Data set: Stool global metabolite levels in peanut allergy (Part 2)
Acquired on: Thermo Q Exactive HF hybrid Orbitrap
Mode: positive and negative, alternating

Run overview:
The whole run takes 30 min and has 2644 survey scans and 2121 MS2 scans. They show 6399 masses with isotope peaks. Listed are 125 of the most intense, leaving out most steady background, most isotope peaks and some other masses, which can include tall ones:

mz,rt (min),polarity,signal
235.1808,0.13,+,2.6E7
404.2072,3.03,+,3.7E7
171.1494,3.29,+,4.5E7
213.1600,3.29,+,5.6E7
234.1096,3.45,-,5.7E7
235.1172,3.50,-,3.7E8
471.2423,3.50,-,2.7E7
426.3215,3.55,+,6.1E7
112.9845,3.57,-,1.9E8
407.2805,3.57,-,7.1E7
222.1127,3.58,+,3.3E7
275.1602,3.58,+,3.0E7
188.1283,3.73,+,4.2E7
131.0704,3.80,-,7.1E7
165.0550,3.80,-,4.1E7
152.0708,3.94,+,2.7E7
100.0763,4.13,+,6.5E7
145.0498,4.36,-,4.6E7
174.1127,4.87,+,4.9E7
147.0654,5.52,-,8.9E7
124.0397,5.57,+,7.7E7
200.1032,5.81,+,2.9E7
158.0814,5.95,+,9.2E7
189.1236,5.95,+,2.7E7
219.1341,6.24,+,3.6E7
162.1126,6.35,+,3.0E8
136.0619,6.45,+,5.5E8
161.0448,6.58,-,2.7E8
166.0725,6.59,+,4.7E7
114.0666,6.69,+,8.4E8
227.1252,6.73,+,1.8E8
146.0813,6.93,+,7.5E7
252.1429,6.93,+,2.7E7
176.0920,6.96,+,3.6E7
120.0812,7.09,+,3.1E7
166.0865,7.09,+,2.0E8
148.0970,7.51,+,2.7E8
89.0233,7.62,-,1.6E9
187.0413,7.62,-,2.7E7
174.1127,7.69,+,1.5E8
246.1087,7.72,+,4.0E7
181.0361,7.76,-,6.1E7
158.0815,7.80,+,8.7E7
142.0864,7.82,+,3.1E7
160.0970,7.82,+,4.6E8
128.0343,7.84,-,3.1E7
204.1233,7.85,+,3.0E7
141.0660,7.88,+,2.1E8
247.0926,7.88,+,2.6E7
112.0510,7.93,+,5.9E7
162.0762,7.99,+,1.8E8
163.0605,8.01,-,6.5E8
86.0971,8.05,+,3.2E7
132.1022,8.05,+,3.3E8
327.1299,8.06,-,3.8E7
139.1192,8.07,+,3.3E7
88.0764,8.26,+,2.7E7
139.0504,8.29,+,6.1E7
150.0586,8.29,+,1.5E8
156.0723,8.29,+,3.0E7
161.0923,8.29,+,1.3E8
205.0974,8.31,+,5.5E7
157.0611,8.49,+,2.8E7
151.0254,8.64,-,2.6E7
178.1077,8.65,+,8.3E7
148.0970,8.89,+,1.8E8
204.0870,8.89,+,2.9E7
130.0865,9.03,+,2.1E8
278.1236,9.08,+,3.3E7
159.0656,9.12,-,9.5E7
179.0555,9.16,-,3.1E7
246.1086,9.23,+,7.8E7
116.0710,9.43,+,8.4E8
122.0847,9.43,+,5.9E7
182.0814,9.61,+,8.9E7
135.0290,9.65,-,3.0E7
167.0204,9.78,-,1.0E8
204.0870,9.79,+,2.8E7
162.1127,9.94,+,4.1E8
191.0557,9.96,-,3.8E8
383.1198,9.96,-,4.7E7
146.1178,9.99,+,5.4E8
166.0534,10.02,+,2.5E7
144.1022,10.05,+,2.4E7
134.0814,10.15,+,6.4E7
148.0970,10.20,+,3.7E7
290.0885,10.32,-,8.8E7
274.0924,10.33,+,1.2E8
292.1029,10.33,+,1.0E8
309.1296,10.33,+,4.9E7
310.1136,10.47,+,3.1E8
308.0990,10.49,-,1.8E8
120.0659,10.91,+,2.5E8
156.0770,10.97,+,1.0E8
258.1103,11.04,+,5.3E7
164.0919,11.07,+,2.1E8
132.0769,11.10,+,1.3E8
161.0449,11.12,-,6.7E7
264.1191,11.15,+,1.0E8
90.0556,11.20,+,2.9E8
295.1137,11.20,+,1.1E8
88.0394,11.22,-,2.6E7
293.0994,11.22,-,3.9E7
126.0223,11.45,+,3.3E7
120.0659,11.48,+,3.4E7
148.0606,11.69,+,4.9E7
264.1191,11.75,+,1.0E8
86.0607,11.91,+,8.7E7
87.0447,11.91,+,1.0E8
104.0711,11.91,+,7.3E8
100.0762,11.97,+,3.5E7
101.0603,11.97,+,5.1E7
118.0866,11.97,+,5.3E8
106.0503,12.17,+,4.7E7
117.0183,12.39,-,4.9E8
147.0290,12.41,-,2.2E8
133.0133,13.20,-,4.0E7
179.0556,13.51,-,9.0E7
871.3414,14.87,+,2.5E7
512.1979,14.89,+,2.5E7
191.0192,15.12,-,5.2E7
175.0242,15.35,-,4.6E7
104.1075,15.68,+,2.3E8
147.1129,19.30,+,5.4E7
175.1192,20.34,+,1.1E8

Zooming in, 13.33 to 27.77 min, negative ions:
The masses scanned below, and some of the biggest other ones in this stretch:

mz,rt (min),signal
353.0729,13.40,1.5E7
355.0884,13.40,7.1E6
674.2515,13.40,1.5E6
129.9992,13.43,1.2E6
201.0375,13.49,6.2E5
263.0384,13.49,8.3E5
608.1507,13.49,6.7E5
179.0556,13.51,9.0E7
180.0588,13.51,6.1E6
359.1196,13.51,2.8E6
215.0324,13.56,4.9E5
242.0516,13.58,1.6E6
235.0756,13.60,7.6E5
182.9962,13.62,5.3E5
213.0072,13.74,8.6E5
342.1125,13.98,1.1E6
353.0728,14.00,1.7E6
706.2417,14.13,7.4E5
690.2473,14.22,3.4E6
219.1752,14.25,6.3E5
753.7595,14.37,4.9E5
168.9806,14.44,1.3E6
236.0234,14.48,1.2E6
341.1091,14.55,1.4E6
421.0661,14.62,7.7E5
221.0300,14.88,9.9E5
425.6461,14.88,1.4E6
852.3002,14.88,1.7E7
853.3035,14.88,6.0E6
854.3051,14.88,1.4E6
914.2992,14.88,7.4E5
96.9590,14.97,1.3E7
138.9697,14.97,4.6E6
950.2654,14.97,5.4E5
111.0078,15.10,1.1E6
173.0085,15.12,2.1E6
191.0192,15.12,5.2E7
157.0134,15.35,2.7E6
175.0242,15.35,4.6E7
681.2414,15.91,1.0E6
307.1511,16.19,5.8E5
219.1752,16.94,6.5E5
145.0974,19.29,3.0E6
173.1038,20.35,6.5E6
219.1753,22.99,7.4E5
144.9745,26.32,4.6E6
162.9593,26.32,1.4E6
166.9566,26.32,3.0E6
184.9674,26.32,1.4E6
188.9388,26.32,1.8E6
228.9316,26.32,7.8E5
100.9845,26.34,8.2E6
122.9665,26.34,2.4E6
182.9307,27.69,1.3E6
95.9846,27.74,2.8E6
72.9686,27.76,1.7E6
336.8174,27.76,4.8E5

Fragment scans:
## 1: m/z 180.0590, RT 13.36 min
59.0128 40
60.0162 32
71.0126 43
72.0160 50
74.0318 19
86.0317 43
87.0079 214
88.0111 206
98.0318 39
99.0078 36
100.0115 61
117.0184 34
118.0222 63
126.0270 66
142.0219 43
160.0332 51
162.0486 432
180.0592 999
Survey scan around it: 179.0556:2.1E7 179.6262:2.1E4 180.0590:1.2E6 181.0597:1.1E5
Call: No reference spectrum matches. No formula scored well. Losses from the precursor: H2O to 162.0486, 3 H2O to 126.0270.

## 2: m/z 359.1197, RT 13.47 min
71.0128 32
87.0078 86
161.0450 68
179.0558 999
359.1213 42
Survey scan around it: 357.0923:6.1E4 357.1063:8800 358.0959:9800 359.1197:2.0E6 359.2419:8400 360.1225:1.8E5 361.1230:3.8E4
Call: Ion formula C12H23O12-; adduct and structure open. Class: Organooxygen compounds.
Peak formulas, by exact mass: 161.0450: C6H9O5- | 179.0558: C6H11O6- | 359.1213: C12H23O12- (precursor)

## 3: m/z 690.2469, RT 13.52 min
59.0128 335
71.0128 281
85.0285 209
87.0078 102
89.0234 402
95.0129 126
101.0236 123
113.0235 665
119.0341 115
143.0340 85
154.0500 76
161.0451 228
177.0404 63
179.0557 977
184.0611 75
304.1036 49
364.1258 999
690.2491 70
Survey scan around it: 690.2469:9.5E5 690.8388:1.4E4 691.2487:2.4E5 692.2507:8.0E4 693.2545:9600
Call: C26H44NO20-; most likely C26H45NO20 as [M-H]-. No structure assigned.

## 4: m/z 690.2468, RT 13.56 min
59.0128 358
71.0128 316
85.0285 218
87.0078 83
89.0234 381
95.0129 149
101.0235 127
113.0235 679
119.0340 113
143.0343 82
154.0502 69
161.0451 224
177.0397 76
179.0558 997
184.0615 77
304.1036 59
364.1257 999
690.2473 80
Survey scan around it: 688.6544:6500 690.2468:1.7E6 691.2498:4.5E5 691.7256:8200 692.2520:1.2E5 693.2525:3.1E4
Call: C26H44NO20-; most likely C26H45NO20 as [M-H]-. No structure assigned.

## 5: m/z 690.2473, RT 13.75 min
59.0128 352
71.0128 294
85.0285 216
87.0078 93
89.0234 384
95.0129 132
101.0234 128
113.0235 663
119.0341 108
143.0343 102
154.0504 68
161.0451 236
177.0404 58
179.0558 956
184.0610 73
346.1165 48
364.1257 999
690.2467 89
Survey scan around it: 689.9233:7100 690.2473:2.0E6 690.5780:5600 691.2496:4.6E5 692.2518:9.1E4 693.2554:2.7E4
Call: C26H44NO20-; most likely C26H45NO20 as [M-H]-. No structure assigned.
Peak formulas, by exact mass: 143.0343: C6H7O4- | 154.0504: C7H8NO3- | 161.0451: C6H9O5- | 177.0404: C6H9O6- | 179.0558: C6H11O6- | 184.0610: C8H10NO4- | 346.1165: C14H20NO9- | 364.1257: C14H22NO10- | 690.2467: C26H44NO20- (precursor)

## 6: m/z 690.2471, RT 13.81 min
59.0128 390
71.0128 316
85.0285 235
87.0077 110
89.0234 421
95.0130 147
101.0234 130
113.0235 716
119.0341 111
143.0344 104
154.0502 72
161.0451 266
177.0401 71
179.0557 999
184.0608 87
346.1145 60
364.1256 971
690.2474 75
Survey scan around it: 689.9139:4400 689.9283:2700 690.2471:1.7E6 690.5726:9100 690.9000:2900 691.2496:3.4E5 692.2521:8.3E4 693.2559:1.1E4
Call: C26H44NO20-; most likely C26H45NO20 as [M-H]-. No structure assigned.

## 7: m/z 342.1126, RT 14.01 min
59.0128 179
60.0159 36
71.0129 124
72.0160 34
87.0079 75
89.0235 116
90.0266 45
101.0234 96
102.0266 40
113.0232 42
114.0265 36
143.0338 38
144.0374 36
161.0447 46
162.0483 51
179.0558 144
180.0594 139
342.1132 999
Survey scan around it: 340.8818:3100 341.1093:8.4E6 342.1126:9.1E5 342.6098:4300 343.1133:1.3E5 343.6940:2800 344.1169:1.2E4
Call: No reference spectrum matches. Formula candidates: C14H20N3O5S- 0.26. Losses from the precursor: C6H10O5 to 180.0594, C6H12O6 to 162.0483.

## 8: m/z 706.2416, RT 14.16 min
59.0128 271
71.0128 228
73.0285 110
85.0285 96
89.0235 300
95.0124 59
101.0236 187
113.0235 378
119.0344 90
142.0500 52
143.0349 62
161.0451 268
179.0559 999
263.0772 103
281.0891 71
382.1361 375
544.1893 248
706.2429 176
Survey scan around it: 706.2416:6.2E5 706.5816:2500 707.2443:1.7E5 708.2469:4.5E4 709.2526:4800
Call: Ion formula C26H44NO21-; adduct and structure open. Class: Organooxygen compounds.
Peak formulas, by exact mass: 119.0344: C4H7O4- | 143.0349: C6H7O4- | 161.0451: C6H9O5- | 179.0559: C6H11O6- | 263.0772: C10H15O8- | 281.0891: C10H17O9- | 382.1361: C14H24NO11- | 544.1893: C20H34NO16- | 706.2429: C26H44NO21- (precursor)

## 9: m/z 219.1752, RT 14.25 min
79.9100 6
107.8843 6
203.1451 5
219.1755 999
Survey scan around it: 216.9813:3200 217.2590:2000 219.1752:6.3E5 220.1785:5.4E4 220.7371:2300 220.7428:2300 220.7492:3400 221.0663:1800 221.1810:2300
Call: Best ion formula, uncertain: C15H23O-.

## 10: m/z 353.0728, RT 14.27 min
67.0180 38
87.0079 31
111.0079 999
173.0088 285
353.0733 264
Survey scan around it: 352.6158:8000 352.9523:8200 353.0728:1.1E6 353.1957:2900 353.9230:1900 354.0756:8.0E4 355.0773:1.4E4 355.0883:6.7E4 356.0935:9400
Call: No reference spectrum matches. Formula candidates: C13H13N4O8- 0.08. Losses from the precursor: C6H12O6 to 173.0088.

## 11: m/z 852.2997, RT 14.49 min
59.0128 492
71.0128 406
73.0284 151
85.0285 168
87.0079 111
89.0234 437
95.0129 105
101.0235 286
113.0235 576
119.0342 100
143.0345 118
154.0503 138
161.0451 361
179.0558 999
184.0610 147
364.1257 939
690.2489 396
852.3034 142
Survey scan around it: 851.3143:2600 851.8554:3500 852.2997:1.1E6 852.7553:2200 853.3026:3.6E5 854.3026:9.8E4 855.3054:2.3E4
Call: Ion formula C32H54NO25-; adduct and structure open.
Peak formulas, by exact mass: 143.0345: C6H7O4- | 154.0503: C7H8NO3- | 161.0451: C6H9O5- | 179.0558: C6H11O6- | 184.0610: C8H10NO4- | 364.1257: C14H22NO10- | 690.2489: C26H44NO20- | 852.3034: C32H54NO25- (precursor)

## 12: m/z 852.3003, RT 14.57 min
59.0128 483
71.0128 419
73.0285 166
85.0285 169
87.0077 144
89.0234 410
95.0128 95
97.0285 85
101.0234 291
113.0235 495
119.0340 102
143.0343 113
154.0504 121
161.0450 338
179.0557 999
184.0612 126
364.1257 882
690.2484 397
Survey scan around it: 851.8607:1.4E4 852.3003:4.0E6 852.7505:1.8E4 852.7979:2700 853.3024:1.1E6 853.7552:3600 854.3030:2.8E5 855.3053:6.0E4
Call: Ion formula C32H54NO25-; adduct and structure open.
Peak formulas, by exact mass: 143.0343: C6H7O4- | 154.0504: C7H8NO3- | 161.0450: C6H9O5- | 179.0557: C6H11O6- | 184.0612: C8H10NO4- | 364.1257: C14H22NO10- | 690.2484: C26H44NO20-

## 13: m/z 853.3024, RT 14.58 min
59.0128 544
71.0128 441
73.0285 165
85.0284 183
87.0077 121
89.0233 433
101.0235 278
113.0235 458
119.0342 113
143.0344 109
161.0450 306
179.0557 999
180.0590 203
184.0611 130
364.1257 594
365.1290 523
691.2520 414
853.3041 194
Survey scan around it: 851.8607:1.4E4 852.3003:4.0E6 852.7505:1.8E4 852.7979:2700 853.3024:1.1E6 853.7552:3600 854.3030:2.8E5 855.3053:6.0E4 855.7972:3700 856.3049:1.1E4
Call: C32H54NO25-; most likely C32H55NO25 as [M-H]-. No structure assigned. What was isolated is the M+1 isotope of that ion.

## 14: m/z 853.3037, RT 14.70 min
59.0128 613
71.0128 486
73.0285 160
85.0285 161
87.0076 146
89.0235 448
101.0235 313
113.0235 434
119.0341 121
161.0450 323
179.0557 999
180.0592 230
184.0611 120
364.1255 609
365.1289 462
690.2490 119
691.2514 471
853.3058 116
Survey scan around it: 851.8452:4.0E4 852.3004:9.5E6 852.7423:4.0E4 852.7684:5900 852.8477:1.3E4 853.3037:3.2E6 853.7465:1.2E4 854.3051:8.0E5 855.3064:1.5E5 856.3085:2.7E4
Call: Ion formula C32H54NO25-; adduct and structure open. What was isolated is the M+1 isotope of that ion.

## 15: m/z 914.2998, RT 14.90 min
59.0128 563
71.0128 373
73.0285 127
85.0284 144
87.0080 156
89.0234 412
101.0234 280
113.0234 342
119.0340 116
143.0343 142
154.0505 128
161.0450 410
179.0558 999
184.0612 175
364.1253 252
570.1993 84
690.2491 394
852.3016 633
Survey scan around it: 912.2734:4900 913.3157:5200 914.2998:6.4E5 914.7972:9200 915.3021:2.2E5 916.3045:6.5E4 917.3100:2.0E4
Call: Best ion formula, uncertain: C33H56NO28-.
Peak formulas, by exact mass: 87.0080: C3H3O3- | 143.0343: C6H7O4- | 154.0505: C7H8NO3- | 161.0450: C6H9O5- | 179.0558: C6H11O6- | 184.0612: C8H10NO4- | 364.1253: C14H22NO10- | 690.2491: C26H44NO20- | 852.3016: C32H54NO25- (loss of CH2O3)

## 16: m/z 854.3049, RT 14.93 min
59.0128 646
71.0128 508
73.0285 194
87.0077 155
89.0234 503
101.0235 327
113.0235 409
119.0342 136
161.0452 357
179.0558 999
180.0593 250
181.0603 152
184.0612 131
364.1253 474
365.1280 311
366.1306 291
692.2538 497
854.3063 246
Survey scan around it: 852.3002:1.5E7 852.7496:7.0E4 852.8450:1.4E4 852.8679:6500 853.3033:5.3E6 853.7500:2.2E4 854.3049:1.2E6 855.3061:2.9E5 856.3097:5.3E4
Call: Best ion formula, uncertain: C32H54NO25-. What was isolated is the M+2 isotope of that ion.

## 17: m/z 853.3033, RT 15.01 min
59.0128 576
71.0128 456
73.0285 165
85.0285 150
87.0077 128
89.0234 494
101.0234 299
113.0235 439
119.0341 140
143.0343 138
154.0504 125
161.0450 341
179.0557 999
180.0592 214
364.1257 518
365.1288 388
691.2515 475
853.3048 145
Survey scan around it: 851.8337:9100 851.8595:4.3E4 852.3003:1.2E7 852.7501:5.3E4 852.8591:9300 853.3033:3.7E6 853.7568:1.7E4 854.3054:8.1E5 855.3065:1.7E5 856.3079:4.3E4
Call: C32H54NO25-; most likely C32H55NO25 as [M-H]-. No structure assigned. What was isolated is the M+1 isotope of that ion.

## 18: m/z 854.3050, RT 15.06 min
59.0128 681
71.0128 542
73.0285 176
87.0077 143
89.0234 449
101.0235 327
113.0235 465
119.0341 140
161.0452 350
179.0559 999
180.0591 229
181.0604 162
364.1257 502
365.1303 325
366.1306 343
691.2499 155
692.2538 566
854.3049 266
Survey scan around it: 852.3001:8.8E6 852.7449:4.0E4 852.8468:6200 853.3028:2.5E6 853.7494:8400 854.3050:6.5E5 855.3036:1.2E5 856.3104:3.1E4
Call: C32H54NO25-; most likely C32H55NO25 as [M-H]-. No structure assigned. What was isolated is the M+2 isotope of that ion.

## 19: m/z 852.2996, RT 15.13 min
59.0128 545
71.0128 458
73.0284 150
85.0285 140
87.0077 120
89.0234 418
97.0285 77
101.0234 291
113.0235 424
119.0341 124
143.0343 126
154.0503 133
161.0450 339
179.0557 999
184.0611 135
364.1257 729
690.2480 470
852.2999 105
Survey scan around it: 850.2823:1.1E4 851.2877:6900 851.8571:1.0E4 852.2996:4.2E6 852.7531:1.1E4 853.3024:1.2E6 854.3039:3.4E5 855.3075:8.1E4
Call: Ion formula C32H54NO25-; adduct and structure open.
Peak formulas, by exact mass: 143.0343: C6H7O4- | 154.0503: C7H8NO3- | 161.0450: C6H9O5- | 179.0557: C6H11O6- | 184.0611: C8H10NO4- | 364.1257: C14H22NO10- | 690.2480: C26H44NO20- | 852.2999: C32H54NO25- (precursor)

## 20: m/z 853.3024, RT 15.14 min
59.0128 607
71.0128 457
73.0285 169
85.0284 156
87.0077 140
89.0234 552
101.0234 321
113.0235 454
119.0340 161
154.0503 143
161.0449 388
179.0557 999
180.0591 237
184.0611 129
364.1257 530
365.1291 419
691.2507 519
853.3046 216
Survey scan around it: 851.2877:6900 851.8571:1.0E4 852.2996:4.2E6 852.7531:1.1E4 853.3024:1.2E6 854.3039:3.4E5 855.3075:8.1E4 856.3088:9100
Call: Ion formula C32H54NO25-; adduct and structure open. What was isolated is the M+1 isotope of that ion.

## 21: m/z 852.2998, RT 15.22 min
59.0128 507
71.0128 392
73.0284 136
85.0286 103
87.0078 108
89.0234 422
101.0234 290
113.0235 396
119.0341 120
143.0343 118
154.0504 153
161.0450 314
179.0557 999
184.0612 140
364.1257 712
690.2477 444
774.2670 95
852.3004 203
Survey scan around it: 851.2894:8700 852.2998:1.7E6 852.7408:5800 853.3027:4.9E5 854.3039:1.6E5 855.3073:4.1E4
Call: Ion formula C32H54NO25-; adduct and structure open.
Peak formulas, by exact mass: 143.0343: C6H7O4- | 154.0504: C7H8NO3- | 161.0450: C6H9O5- | 179.0557: C6H11O6- | 184.0612: C8H10NO4- | 364.1257: C14H22NO10- | 690.2477: C26H44NO20- | 774.2670: C30H48NO22- (loss of C2H6O3) | 852.3004: C32H54NO25- (precursor)

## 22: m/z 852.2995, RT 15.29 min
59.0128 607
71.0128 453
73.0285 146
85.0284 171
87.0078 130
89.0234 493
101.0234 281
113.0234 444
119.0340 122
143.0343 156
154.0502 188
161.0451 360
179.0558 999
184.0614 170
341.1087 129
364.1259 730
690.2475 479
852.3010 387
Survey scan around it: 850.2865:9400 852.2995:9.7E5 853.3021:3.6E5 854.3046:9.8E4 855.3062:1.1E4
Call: Ion formula C32H54NO25-; adduct and structure open.

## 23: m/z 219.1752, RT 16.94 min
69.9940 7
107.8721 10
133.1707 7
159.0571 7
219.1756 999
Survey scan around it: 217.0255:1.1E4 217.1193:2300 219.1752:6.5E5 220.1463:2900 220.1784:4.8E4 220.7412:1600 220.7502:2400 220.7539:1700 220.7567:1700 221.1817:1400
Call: Best ion formula, uncertain: C15H23O-.

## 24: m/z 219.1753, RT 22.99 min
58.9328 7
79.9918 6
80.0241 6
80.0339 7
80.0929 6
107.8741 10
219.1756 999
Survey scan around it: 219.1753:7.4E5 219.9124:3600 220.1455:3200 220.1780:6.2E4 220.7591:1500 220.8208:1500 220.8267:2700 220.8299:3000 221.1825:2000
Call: Best ion formula, uncertain: C15H23O-. This scan alone may not settle the call.

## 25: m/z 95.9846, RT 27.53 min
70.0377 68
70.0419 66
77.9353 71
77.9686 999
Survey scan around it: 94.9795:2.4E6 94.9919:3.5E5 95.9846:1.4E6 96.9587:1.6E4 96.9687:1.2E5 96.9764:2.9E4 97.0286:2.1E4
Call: Reads as inorganic or metal-containing ion.

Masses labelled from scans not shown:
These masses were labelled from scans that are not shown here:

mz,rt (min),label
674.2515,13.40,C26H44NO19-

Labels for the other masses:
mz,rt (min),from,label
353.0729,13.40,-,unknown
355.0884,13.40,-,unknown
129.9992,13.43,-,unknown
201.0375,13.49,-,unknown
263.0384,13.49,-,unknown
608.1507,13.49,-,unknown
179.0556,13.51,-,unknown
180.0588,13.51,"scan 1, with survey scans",probably an isotope peak of 179.0556
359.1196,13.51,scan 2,C12H23O12-
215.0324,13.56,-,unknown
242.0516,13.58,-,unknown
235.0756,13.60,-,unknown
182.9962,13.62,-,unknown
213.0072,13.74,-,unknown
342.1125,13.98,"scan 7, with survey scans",probably an isotope peak of 341.1092
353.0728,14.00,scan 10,unknown
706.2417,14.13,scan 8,C26H44NO21-
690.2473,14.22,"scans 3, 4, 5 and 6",probably C26H45NO20 [M-H]-
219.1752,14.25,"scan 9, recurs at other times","tentatively C15H23O- (perhaps background, or a peak's tail)"
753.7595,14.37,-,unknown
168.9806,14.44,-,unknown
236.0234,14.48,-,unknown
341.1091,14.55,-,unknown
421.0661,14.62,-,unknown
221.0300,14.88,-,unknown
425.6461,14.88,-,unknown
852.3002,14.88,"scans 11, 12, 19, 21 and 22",C32H54NO25-
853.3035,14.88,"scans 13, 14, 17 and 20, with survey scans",probably an isotope peak of 852.3002
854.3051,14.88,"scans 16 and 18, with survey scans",probably an isotope peak of 852.3002
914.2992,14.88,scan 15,tentatively C33H56NO28-
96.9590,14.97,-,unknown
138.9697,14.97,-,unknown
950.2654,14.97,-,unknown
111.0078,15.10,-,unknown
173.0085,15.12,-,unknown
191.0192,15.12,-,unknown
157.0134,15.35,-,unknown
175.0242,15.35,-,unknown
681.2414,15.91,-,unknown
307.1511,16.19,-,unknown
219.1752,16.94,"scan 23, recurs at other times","tentatively C15H23O- (perhaps background, or a peak's tail)"
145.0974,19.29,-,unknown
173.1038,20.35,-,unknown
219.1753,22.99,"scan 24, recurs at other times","tentatively C15H23O- (perhaps background, or a peak's tail)"
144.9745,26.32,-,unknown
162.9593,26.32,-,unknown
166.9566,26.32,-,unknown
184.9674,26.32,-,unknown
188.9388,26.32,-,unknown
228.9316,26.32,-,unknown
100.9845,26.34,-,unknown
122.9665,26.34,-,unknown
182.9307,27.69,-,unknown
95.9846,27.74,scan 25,probably an inorganic or metal-containing ion
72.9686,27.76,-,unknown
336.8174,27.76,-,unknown